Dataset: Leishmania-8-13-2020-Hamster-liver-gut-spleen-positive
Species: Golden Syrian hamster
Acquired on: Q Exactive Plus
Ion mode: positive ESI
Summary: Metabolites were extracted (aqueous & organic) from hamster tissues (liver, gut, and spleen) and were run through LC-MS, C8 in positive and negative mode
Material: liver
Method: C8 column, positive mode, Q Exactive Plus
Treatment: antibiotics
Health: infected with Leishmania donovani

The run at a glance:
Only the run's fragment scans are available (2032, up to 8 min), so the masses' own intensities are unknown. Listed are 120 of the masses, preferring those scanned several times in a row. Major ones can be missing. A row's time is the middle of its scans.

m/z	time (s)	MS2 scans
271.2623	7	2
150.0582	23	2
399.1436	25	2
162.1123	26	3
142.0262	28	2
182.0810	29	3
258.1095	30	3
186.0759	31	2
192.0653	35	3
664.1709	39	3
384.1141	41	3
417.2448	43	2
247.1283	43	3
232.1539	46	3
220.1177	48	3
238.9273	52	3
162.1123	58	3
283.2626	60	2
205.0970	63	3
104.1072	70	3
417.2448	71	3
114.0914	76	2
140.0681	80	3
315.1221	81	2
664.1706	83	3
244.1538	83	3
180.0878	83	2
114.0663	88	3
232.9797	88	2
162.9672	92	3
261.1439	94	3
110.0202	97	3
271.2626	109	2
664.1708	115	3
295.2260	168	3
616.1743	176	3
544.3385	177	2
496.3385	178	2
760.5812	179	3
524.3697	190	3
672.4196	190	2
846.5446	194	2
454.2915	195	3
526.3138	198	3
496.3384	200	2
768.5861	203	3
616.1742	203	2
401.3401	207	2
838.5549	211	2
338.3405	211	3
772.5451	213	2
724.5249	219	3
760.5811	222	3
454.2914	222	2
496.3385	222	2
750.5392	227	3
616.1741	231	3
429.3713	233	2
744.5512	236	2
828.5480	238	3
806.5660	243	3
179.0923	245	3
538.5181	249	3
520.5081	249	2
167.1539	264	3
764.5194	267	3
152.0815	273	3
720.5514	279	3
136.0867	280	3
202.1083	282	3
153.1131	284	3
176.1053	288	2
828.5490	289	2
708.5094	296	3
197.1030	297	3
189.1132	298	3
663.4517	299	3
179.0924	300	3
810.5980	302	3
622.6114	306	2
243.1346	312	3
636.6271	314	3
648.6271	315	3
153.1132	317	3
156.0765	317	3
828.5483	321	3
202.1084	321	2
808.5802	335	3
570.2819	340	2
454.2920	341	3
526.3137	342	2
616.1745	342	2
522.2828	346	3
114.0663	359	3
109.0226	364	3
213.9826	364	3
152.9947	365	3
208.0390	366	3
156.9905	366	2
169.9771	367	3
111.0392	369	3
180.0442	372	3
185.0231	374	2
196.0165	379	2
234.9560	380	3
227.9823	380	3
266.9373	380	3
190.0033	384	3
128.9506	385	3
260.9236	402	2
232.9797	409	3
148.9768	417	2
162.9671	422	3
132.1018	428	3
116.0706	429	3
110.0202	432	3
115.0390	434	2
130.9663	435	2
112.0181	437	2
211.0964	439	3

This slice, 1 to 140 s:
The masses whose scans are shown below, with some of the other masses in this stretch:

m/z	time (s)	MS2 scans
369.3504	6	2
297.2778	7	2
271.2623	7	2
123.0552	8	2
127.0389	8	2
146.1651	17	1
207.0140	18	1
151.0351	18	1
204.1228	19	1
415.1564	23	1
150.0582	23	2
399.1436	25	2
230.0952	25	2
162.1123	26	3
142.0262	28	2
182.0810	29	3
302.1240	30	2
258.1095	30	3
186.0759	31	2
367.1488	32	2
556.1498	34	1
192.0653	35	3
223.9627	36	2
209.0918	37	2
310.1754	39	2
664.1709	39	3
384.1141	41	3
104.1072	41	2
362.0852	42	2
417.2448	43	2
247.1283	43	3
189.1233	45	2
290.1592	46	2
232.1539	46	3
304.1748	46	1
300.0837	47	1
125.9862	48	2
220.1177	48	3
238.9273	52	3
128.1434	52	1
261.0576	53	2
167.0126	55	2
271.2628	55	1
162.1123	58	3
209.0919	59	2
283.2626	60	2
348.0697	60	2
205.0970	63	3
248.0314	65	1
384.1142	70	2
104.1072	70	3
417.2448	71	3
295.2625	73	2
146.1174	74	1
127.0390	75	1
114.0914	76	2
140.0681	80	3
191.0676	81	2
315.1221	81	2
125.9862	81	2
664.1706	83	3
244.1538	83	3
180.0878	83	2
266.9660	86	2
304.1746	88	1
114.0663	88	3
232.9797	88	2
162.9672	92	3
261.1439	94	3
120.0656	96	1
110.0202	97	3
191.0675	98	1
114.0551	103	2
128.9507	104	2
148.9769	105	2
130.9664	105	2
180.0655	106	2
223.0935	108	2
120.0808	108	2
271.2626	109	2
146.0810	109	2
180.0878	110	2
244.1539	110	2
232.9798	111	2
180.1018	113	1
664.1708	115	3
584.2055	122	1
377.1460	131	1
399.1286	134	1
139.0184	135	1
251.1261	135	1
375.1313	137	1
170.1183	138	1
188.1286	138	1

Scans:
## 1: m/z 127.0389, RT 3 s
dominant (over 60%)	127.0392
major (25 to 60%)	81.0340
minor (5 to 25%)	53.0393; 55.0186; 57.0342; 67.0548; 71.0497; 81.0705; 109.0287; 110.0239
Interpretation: The ion is C6H7O3+.
Fragment ions: 127.0392: C6H7O3+ (precursor); 109.0287: C6H5O2+; 81.0340: C5H5O+; 71.0497: C4H7O+; 57.0342: C3H5O+; 55.0186: C3H3O+; 53.0393: C4H5+

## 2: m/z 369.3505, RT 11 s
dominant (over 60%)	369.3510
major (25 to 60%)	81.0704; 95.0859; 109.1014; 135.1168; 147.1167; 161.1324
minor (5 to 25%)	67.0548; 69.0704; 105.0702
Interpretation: The ion is C27H45+.
Fragment ions: 369.3510: C27H45+ (precursor); 161.1324: C12H17+; 147.1167: C11H15+; 135.1168: C10H15+; 109.1014: C8H13+; 105.0702: C8H9+; 95.0859: C7H11+; 81.0704: C6H9+; 69.0704: C5H9+; 67.0548: C5H7+

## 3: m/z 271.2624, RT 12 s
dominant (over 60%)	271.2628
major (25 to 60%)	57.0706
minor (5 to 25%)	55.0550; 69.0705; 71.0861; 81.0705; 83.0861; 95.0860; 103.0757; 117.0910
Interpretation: Ion C17H35O2+, likely [M+H]+ of C17H34O2; structure open. Likely class: Fatty Acyls.
Structure candidates for C17H34O2 [M+H]+, most likely first: Methyl hexadecanoate, CCCCCCCCCCCCCCCC(=O)OC, p=0.38; not listed, p=0.62
Fragment ions: 271.2628: C17H35O2+ (precursor); 117.0910: C6H13O2+; 103.0757: C5H11O2+; 95.0860: C7H11+; 83.0861: C6H11+; 81.0705: C6H9+; 71.0861: C5H11+; 69.0705: C5H9+; 57.0706: C4H9+; 55.0550: C4H7+

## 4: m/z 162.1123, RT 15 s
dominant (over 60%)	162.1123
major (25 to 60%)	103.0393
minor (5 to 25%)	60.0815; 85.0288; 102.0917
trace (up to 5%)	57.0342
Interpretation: The ion is C7H16NO3+.
Fragment ions: 162.1123: C7H16NO3+ (precursor); 103.0393: C4H7O3+; 102.0917: C5H12NO+; 85.0288: C4H5O2+; 60.0815: C3H10N+

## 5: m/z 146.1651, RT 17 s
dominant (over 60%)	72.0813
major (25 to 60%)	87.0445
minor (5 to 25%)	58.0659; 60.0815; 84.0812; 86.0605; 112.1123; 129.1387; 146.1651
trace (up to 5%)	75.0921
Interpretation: Likely spermidine, NCCCCNCCCN (C7H19N3, [M+H]+).
Structure candidates for C7H19N3 [M+H]+, most likely first: spermidine, NCCCCNCCCN, p=0.89; not listed, p=0.11
Fragment ions: 146.1651: C7H20N3+ (precursor); 129.1387: C7H17N2+; 75.0921: C3H11N2+; 72.0813: C4H10N+ (*CCCCN); 60.0815: C3H10N+; 58.0659: C3H8N+

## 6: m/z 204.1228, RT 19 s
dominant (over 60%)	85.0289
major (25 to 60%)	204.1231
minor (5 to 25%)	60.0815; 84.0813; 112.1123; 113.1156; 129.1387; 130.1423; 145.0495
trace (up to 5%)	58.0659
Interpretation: Formula C9H17NO4, ion [M+H]+. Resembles Acetylcarnitine (C(=O)([O-])CC(C[N+](C)(C)C)OC(C)=O) but not peak for peak; possibly an isomer.
Fragment ions: 204.1231: C9H18NO4+ (precursor); 145.0495: C6H9O4+; 85.0289: C4H5O2+; 84.0813: C5H10N+; 60.0815: C3H10N+; 58.0659: C3H8N+

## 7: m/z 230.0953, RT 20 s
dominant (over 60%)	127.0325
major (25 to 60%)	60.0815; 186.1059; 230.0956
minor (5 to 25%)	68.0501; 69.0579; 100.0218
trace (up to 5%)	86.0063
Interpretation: Ergothioneine, C9H15N3O2S, [M+H]+, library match (level 2). SMILES C[N+](C)(C)C(Cc1c[nH]c(=S)[nH]1)C(=O)[O-].
Fragment ions: 230.0956: C9H16N3O2S+ (precursor); 186.1059: C8H16N3S+; 127.0325: C5H7N2S+; 100.0218: C4H6NS+; 86.0063: C3H4NS+; 68.0501: C4H6N+; 60.0815: C3H10N+ protonated trimethylamine

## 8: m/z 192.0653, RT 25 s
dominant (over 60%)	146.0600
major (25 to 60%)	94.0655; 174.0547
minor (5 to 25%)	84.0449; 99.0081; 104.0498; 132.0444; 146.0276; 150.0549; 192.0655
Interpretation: Ion C10H10NO3+, likely [M+H]+ of C10H9NO3; structure open.
Fragment ions: 192.0655: C10H10NO3+ (precursor); 174.0547: C10H8NO2+; 150.0549: C8H8NO2+; 146.0600: C9H8NO+; 132.0444: C8H6NO+; 104.0498: C7H6N+; 99.0081: C4H3O3+; 94.0655: C6H8N+; 84.0449: C4H6NO+

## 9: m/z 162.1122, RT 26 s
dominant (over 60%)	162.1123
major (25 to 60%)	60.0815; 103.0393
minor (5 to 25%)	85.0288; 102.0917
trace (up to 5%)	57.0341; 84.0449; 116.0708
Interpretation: The ion is C7H16NO3+.
Fragment ions: 162.1123: C7H16NO3+ (precursor); 116.0708: C5H10NO2+; 103.0393: C4H7O3+; 102.0917: C5H12NO+; 85.0288: C4H5O2+; 84.0449: C4H6NO+; 60.0815: C3H10N+

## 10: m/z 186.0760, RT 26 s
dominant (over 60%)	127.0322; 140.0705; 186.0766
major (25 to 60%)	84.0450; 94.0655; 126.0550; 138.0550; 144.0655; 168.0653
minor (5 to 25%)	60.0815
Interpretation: The ion is C8H12NO4+.
Fragment ions: 186.0766: C8H12NO4+ (precursor); 168.0653: C8H10NO3+; 144.0655: C6H10NO3+; 140.0705: C7H10NO2+; 138.0550: C7H8NO2+; 126.0550: C6H8NO2+; 94.0655: C6H8N+; 84.0450: C4H6NO+

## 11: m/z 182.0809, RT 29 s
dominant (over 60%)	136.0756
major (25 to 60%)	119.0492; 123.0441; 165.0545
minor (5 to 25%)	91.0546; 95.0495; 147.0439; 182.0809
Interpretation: The ion is C9H12NO3+.
Fragment ions: 182.0809: C9H12NO3+ (precursor); 165.0545: C9H9O3+; 147.0439: C9H7O2+; 136.0756: C8H10NO+; 123.0441: C7H7O2+; 119.0492: C8H7O+; 95.0495: C6H7O+; 91.0546: C7H7+

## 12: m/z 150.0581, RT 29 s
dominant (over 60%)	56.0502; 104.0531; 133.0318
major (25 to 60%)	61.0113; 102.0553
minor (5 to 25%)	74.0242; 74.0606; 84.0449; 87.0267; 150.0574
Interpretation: [M+H]+, C5H11NO2S, CSCCC(N)C(=O)O, Methionine [level 2].
Fragment ions: 150.0574: C5H12NO2S+ (precursor); 133.0318: C5H9O2S+; 104.0531: C4H10NS+; 102.0553: C4H8NO2+; 87.0267: C4H7S+; 84.0449: C4H6NO+; 74.0606: C3H8NO+; 74.0242: C2H4NO2+; 61.0113: C2H5S+; 56.0502: C3H6N+

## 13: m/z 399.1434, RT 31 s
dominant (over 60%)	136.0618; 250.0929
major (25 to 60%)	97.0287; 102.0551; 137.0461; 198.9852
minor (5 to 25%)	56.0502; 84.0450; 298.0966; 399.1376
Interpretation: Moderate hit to S-adenosyl-L-methionine, C[S+](CCC(N)C(=O)O)CC1OC(n2cnc3c(N)ncnc32)C(O)C1O; C15H23N6O5S as [M]+. The formula is firmer than the structure.
Fragment ions: 298.0966: C11H16N5O3S+; 250.0929: C10H12N5O3+; 102.0551: C4H8NO2+; 97.0287: C5H5O2+; 84.0450: C4H6NO+; 56.0502: C3H6N+

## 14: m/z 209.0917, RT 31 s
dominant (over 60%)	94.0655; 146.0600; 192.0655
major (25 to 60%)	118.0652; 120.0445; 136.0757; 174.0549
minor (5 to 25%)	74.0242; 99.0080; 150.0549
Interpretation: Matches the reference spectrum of Kynurenine. Formula C10H12N2O3, ion [M+H]+, structure Nc1ccccc1C(=O)CC(N)C(=O)O.
Fragment ions: 192.0655: C10H10NO3+; 174.0549: C10H8NO2+; 150.0549: C8H8NO2+; 146.0600: C9H8NO+; 136.0757: C8H10NO+ (*CC(=O)c1ccccc1N); 120.0445: C7H6NO+ (*C(=O)c1ccccc1N); 118.0652: C8H8N+; 99.0080: C4H3O3+; 94.0655: C6H8N+ (*c1ccccc1N); 74.0242: C2H4NO2+

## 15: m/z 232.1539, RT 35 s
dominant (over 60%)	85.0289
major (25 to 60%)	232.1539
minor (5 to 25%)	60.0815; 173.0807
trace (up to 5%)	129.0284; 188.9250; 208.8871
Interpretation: Lipid: CAR 4:0 (C11H21NO4, [M+H]+). Branching and the place of the chain on the backbone are not determined.
Fragment ions: 232.1539: C11H22NO4+ (precursor); 173.0807: C8H13O4+; 85.0289: C4H5O2+; 60.0815: C3H10N+

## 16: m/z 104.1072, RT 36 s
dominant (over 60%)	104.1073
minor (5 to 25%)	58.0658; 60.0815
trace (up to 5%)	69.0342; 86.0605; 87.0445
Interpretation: Choline, C[N+](C)(C)CCO; C5H14NO, [M]+. No standard was run.
Structure candidates for C5H14NO [M]+, most likely first: Choline, C[N+](C)(C)CCO, p=0.93; not listed, p=0.07
Fragment ions: 104.1073: C5H14NO+ (precursor); 60.0815: C3H10N+ protonated trimethylamine; 58.0658: C3H8N+ dimethyliminium

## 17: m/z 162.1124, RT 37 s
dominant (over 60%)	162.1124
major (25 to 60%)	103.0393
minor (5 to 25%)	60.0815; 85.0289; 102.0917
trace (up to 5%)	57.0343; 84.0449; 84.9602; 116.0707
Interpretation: The ion is C7H16NO3+.
Fragment ions: 162.1124: C7H16NO3+ (precursor); 116.0707: C5H10NO2+; 103.0393: C4H7O3+; 102.0917: C5H12NO+; 85.0289: C4H5O2+; 84.0449: C4H6NO+; 60.0815: C3H10N+

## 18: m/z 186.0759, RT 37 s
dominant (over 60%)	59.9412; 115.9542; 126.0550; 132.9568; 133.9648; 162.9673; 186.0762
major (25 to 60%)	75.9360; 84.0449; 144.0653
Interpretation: The ion is C8H12NO4+. Much of the strong signal is not assigned to this ion.

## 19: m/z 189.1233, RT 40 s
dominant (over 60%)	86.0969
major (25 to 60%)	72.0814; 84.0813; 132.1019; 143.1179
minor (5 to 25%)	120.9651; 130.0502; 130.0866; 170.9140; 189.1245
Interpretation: Tentatively Gly-Ile, CCC(C)C(NC(=O)CN)C(=O)O or a related isomer (C8H16N2O3, [M+H]+). Likely class: Carboxylic acids and derivatives.
Fragment ions: 189.1245: C8H17N2O3+ (precursor); 143.1179: C7H15N2O+; 132.1019: C6H14NO2+; 130.0866: C6H12NO2+; 130.0502: C5H8NO3+; 86.0969: C5H12N+; 84.0813: C5H10N+; 72.0814: C4H10N+

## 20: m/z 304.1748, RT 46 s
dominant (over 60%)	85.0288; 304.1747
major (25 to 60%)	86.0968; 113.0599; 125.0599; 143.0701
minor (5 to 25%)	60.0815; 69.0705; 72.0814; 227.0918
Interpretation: Lipid: CAR 7:1;O2 (C14H25NO6, [M+H]+). The places of the oxygens and of any double bond are not determined.
Fragment ions: 304.1747: C14H26NO6+ (precursor); 227.0918: C11H15O5+; 143.0701: C7H11O3+; 125.0599: C7H9O2+; 113.0599: C6H9O2+; 86.0968: C5H12N+; 85.0288: C4H5O2+; 72.0814: C4H10N+; 69.0705: C5H9+; 60.0815: C3H10N+

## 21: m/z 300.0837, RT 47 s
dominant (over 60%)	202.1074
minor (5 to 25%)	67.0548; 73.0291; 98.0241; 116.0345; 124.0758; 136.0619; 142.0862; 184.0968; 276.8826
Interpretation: Likely Phosphopantothenic acid, CC(C)(COP(=O)(O)O)C(O)C(=O)NCCC(=O)O (C9H18NO8P, [M+H]+). Likely class: Carboxylic acids and derivatives.
Structure candidates for C9H18NO8P [M+H]+, most likely first: Phosphopantothenic acid, CC(C)(COP(=O)(O)O)C(O)C(=O)NCCC(=O)O, p=0.80; not listed, p=0.20
Fragment ions: 202.1074: C9H16NO4+ (*CC(C)(C)C(O)C(=O)NCCC(=O)O); 142.0862: C7H12NO2+; 124.0758: C7H10NO+; 116.0345: C4H6NO3+ (*C(=O)NCCC(=O)O); 98.0241: C4H4NO2+; 73.0291: C3H5O2+; 67.0548: C5H7+

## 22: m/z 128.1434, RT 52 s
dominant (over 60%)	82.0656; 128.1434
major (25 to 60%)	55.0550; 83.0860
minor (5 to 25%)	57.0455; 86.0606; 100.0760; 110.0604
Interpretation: Best ion formula, uncertain: C8H18N+. The call may need more than this one scan.

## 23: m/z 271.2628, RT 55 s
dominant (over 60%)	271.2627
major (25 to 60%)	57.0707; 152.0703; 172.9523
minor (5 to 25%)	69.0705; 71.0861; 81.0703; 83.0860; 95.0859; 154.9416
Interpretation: Fragments with one fitting formula: 83.0860 C6H11+, 71.0861 C5H11+, 69.0705 C5H9+, 57.0707 C4H9+.

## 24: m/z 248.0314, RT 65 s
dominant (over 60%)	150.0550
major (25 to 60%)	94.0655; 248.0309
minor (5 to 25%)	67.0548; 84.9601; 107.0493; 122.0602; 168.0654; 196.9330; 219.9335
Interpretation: Neutral formula C8H10NO6P ([M+H]+); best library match Pyridoxal 5'-phosphate, SMILES c1(O)c(C)ncc(COP(=O)(O)O)c1C=O.
Fragment ions: 248.0309: C8H11NO6P+ (precursor); 168.0654: C8H10NO3+ (*OCc1cnc(C)c(O)c1C=O); 150.0550: C8H8NO2+ (*Cc1cnc(C)c(O)c1C=O); 122.0602: C7H8NO+; 94.0655: C6H8N+; 67.0548: C5H7+

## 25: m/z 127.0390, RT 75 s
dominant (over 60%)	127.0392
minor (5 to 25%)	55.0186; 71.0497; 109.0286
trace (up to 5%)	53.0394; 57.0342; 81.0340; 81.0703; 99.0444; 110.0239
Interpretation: Mass differences fit H2O to 109.0286, CO to 99.0444, CH2O2 to 81.0340, C2H2O3 to 53.0394. Fragments with one fitting formula: 99.0444 C5H7O2+, 81.0340 C5H5O+, 71.0497 C4H7O+, 57.0342 C3H5O+, 55.0186 C3H3O+, 53.0394 C4H5+.

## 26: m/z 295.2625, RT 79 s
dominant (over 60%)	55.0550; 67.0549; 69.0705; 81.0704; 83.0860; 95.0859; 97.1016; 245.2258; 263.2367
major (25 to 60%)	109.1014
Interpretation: [M+H-H2O]+ of FA 18:1;O methyl ester, C19H36O3; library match, given at the level the spectrum supports. Only the carbons, unsaturation and extra oxygens of the chain are known.
Fragment ions: 263.2367: C18H31O+; 245.2258: C18H29+; 109.1014: C8H13+; 97.1016: C7H13+; 95.0859: C7H11+; 83.0860: C6H11+; 81.0704: C6H9+; 69.0705: C5H9+; 67.0549: C5H7+; 55.0550: C4H7+

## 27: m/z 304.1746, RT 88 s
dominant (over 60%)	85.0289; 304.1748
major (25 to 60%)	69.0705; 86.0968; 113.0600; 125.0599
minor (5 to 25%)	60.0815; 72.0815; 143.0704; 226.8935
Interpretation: CAR 7:1;O2, C14H25NO6, [M+H]+; acylcarnitine by its class-specific fragments.
Fragment ions: 304.1748: C14H26NO6+ (precursor); 143.0704: C7H11O3+; 125.0599: C7H9O2+; 113.0600: C6H9O2+; 86.0968: C5H12N+; 85.0289: C4H5O2+; 72.0815: C4H10N+; 69.0705: C5H9+; 60.0815: C3H10N+

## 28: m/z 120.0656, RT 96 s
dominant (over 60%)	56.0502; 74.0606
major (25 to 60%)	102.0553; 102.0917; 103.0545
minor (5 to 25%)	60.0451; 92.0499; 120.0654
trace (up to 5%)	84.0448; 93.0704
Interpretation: Ion C4H10NO3+, likely [M+H]+ of C4H9NO3; structure open.
Fragment ions: 120.0654: C4H10NO3+ (precursor); 102.0553: C4H8NO2+; 74.0606: C3H8NO+; 60.0451: C2H6NO+; 56.0502: C3H6N+

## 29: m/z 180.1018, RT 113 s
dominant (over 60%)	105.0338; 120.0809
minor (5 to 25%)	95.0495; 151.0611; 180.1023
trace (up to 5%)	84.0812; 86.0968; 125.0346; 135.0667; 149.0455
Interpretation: Ion C10H14NO2+, likely [M+H]+ of C10H13NO2; structure open.
Structure candidates for C10H13NO2 [M+H]+, most likely first: Methyl l-phenylalaninate, COC(=O)C(N)Cc1ccccc1, p=0.27; not listed, p=0.73
Fragment ions: 180.1023: C10H14NO2+ (precursor); 120.0809: C8H10N+; 105.0338: C7H5O+; 95.0495: C6H7O+

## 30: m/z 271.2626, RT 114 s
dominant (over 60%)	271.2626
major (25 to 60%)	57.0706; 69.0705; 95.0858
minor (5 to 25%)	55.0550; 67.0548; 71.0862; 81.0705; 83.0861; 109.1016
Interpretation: Fragments with one fitting formula: 83.0861 C6H11+, 71.0862 C5H11+, 69.0705 C5H9+, 67.0548 C5H7+, 57.0706 C4H9+, 55.0550 C4H7+.

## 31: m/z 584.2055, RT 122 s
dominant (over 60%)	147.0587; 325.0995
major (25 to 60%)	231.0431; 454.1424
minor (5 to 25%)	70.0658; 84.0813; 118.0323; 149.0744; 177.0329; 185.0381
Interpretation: Ion C21H38N5O10S2+, likely [M+H]+ of C21H37N5O10S2; structure open.
Structure candidates for C21H37N5O10S2 [M+H]+, most likely first: CC(C)(CO)C(O)C(=O)NCCC(=O)NCCSSCC(NC(=O)CCC(N)C(=O)O)C(=O)NCC(=O)O (in silico), p=0.23; not listed, p=0.77
Fragment ions: 177.0329: C5H9N2O3S+; 149.0744: C5H13N2OS+; 147.0587: C5H11N2OS+; 118.0323: C4H8NOS+; 84.0813: C5H10N+; 70.0658: C4H8N+

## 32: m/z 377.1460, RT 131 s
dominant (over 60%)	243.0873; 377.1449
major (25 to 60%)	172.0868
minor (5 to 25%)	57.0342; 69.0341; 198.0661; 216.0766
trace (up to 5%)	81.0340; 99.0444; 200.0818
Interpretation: Putatively Riboflavin (C17H20N4O6, [M+H]+): Cc1cc2nc3c(=O)[nH]c(=O)nc-3n(CC(O)C(O)C(O)CO)c2cc1C.
Fragment ions: 377.1449: C17H21N4O6+ (precursor); 216.0766: C11H10N3O2+; 200.0818: C11H10N3O+; 198.0661: C11H8N3O+; 172.0868: C10H10N3+; 99.0444: C5H7O2+; 81.0340: C5H5O+; 69.0341: C4H5O+; 57.0342: C3H5O+

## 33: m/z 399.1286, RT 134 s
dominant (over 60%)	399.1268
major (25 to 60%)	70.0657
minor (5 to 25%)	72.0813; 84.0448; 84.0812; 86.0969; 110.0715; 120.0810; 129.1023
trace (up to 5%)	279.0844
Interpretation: Appears at about the same time as scan 32, and together they fit one molecule, C17H20N4O6, as [M+H]+ there and [M+Na]+ here. Likely Riboflavin, Cc1cc2nc3c(=O)[nH]c(=O)nc-3n(CC(O)C(O)C(O)CO)c2cc1C (C17H20N4O6, [M+Na]+).
Structure candidates for C17H20N4O6 [M+Na]+, most likely first: Riboflavin, Cc1cc2nc3c(=O)[nH]c(=O)nc-3n(CC(O)C(O)C(O)CO)c2cc1C, p=0.80; not listed, p=0.20
Fragment ions: 399.1268: C17H20N4NaO6+ (precursor); 129.1023: C6H13N2O+; 120.0810: C8H10N+; 110.0715: C5H8N3+; 86.0969: C5H12N+; 84.0812: C5H10N+; 84.0448: C4H6NO+; 72.0813: C4H10N+; 70.0657: C4H8N+

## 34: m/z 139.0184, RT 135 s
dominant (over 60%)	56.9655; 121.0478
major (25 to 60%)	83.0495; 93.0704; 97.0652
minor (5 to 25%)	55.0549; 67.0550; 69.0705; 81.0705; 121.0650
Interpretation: Reads as calcium adduct ion (CaC4H7N2O+). This scan alone may not settle the call.

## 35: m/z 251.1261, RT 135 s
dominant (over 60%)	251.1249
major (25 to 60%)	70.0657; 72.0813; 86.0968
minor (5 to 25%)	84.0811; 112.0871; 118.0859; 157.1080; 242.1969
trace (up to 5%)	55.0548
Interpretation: Fragments with one fitting formula: 157.1080 C6H13N4O+, 118.0859 C5H12NO2+, 112.0871 C5H10N3+, 86.0968 C5H12N+, 84.0811 C5H10N+, 72.0813 C4H10N+, 70.0657 C4H8N+, 55.0548 C4H7+. Often a marker: 86.0968 (leucine or isoleucine immonium), 84.0811 (lysine or pipecolate immonium), 70.0657 (proline immonium); isomers are possible. Ranked ion formulas (unconfirmed): C9H20ClN4O2+ 0.10.

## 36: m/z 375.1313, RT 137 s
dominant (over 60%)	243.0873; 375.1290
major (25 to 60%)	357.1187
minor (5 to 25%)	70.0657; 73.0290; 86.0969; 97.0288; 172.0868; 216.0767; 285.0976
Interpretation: Ion C17H19N4O6+, likely [M+H]+ of C17H18N4O6; structure open.
Fragment ions: 375.1290: C17H19N4O6+ (precursor); 357.1187: C17H17N4O5+; 285.0976: C14H13N4O3+; 216.0767: C11H10N3O2+; 172.0868: C10H10N3+; 97.0288: C5H5O2+; 86.0969: C5H12N+; 73.0290: C3H5O2+; 70.0657: C4H8N+

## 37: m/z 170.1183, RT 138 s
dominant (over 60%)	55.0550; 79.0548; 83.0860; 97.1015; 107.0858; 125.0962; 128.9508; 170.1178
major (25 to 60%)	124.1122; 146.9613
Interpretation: The ion is C9H16NO2+.
Fragment ions: 170.1178: C9H16NO2+ (precursor); 125.0962: C8H13O+; 124.1122: C8H14N+; 107.0858: C8H11+; 97.1015: C7H13+; 83.0860: C6H11+; 79.0548: C6H7+; 55.0550: C4H7+

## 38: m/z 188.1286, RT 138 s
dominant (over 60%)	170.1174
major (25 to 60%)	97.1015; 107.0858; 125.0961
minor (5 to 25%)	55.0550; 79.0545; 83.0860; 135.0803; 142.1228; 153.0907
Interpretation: [M+H]+ of C9H17NO3; best candidate, uncertain: 9-amino-9-oxononanoic acid, NC(=O)CCCCCCCC(=O)O.
Structure candidates for C9H17NO3 [M+H]+, most likely first: 9-amino-9-oxononanoic acid, NC(=O)CCCCCCCC(=O)O, p=0.51; 8-amino-7-oxononanoic acid, CC(N)C(=O)CCCCCC(=O)O, p=0.07; 8-amino-2-methyl-8-oxooctanoic acid, CC(CCCCCC(N)=O)C(=O)O, p=0.05; not listed, p=0.37
Fragment ions: 170.1174: C9H16NO2+; 153.0907: C9H13O2+; 142.1228: C8H16NO+; 135.0803: C9H11O+; 125.0961: C8H13O+; 107.0858: C8H11+; 97.1015: C7H13+; 83.0860: C6H11+; 79.0545: C6H7+; 55.0550: C4H7+

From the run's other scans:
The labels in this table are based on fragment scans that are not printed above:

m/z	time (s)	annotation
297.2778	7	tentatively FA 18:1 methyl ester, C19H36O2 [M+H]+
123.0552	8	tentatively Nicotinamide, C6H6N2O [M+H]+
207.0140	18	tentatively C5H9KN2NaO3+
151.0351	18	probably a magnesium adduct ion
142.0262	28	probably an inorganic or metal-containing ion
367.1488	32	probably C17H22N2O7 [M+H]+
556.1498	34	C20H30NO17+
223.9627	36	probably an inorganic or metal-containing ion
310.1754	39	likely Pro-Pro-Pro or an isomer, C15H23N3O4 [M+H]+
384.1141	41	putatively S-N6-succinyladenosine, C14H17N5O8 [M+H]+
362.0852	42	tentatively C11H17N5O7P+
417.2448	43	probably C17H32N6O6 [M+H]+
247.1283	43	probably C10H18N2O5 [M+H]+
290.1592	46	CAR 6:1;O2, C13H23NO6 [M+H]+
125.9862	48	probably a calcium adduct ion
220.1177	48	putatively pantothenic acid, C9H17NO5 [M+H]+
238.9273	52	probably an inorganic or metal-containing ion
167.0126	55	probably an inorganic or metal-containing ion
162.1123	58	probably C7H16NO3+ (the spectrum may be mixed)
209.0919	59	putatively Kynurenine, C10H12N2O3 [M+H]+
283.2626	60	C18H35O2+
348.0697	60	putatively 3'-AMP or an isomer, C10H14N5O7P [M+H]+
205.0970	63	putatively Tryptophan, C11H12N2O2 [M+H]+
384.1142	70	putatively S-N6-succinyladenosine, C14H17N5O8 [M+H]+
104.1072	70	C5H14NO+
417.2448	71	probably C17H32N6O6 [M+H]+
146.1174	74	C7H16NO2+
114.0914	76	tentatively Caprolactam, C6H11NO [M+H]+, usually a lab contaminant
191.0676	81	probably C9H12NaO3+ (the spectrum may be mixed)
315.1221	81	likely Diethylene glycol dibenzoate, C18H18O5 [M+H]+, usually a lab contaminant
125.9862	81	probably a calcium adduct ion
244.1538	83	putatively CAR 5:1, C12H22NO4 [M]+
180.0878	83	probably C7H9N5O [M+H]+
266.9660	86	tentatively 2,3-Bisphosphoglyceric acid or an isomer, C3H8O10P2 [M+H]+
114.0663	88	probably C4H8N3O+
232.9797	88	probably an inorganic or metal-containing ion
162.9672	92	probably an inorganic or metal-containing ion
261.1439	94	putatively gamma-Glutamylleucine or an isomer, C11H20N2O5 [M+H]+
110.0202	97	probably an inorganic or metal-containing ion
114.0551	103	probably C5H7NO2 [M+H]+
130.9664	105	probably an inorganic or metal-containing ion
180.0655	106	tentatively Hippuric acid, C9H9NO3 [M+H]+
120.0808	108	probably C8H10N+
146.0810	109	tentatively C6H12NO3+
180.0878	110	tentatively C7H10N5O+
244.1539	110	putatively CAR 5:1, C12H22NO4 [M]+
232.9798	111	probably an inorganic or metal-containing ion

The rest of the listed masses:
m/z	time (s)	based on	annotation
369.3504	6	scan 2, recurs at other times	C27H45+ (perhaps background, or a peak's tail)
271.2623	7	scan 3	probably C17H34O2 [M+H]+
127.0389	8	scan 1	C6H7O3+
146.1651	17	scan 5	likely spermidine, C7H19N3 [M+H]+
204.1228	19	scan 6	tentatively Acetylcarnitine or an isomer, C9H17NO4 [M+H]+
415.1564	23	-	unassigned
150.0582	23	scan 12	putatively Methionine, C5H11NO2S [M+H]+
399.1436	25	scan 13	tentatively S-adenosyl-L-methionine or an isomer, C15H23N6O5S [M]+
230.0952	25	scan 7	putatively Ergothioneine, C9H15N3O2S [M+H]+
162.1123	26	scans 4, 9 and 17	C7H16NO3+
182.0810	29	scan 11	C9H12NO3+
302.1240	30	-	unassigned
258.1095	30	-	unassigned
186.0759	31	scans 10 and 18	C8H12NO4+
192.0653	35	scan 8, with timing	probably [M+H-NH3]+ of the molecule that gives 209.0918 (putatively Kynurenine)
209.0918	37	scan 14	putatively Kynurenine, C10H12N2O3 [M+H]+
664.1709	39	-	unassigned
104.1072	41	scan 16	Choline, C5H14NO [M]+
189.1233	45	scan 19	tentatively Gly-Ile or an isomer, C8H16N2O3 [M+H]+
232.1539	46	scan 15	CAR 4:0, C11H21NO4 [M+H]+
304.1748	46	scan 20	CAR 7:1;O2, C14H25NO6 [M+H]+
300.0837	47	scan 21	likely Phosphopantothenic acid, C9H18NO8P [M+H]+
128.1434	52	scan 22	tentatively C8H18N+
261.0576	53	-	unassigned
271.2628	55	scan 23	unassigned
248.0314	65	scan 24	putatively Pyridoxal 5'-phosphate, C8H10NO6P [M+H]+
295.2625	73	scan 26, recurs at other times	putatively FA 18:1;O methyl ester, C19H36O3 [M+H-H2O]+ (perhaps background, or a peak's tail)
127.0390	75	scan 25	unassigned
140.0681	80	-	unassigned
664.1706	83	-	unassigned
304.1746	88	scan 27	CAR 7:1;O2, C14H25NO6 [M+H]+
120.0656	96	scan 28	probably C4H9NO3 [M+H]+
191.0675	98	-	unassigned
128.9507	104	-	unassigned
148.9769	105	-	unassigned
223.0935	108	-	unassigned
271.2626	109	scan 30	unassigned
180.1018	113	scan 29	probably C10H13NO2 [M+H]+
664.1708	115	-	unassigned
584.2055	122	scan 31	probably C21H37N5O10S2 [M+H]+
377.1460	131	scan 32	putatively Riboflavin, C17H20N4O6 [M+H]+
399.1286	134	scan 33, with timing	probably [M+Na]+ of the molecule that gives 377.1460 (putatively Riboflavin)
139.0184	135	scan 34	probably a calcium adduct ion
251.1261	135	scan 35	unassigned
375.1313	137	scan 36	probably C17H18N4O6 [M+H]+
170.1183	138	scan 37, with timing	probably [M+H-H2O]+ of the molecule that gives 188.1286 (tentatively 9-amino-9-oxononanoic acid)
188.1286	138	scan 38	tentatively 9-amino-9-oxononanoic acid, C9H17NO3 [M+H]+

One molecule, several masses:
- At 37 s, 2 masses probably come from one molecule, putatively Kynurenine (C10H12N2O3): 209.0918 [M+H]+ and 192.0653 [M+H-NH3]+.
- At 131 s, 2 masses probably come from one molecule, putatively Riboflavin (C17H20N4O6): 377.1460 [M+H]+ and 399.1286 [M+Na]+.
- At 138 s, 2 masses probably come from one molecule, tentatively 9-amino-9-oxononanoic acid (C9H17NO3): 188.1286 [M+H]+ and 170.1183 [M+H-H2O]+.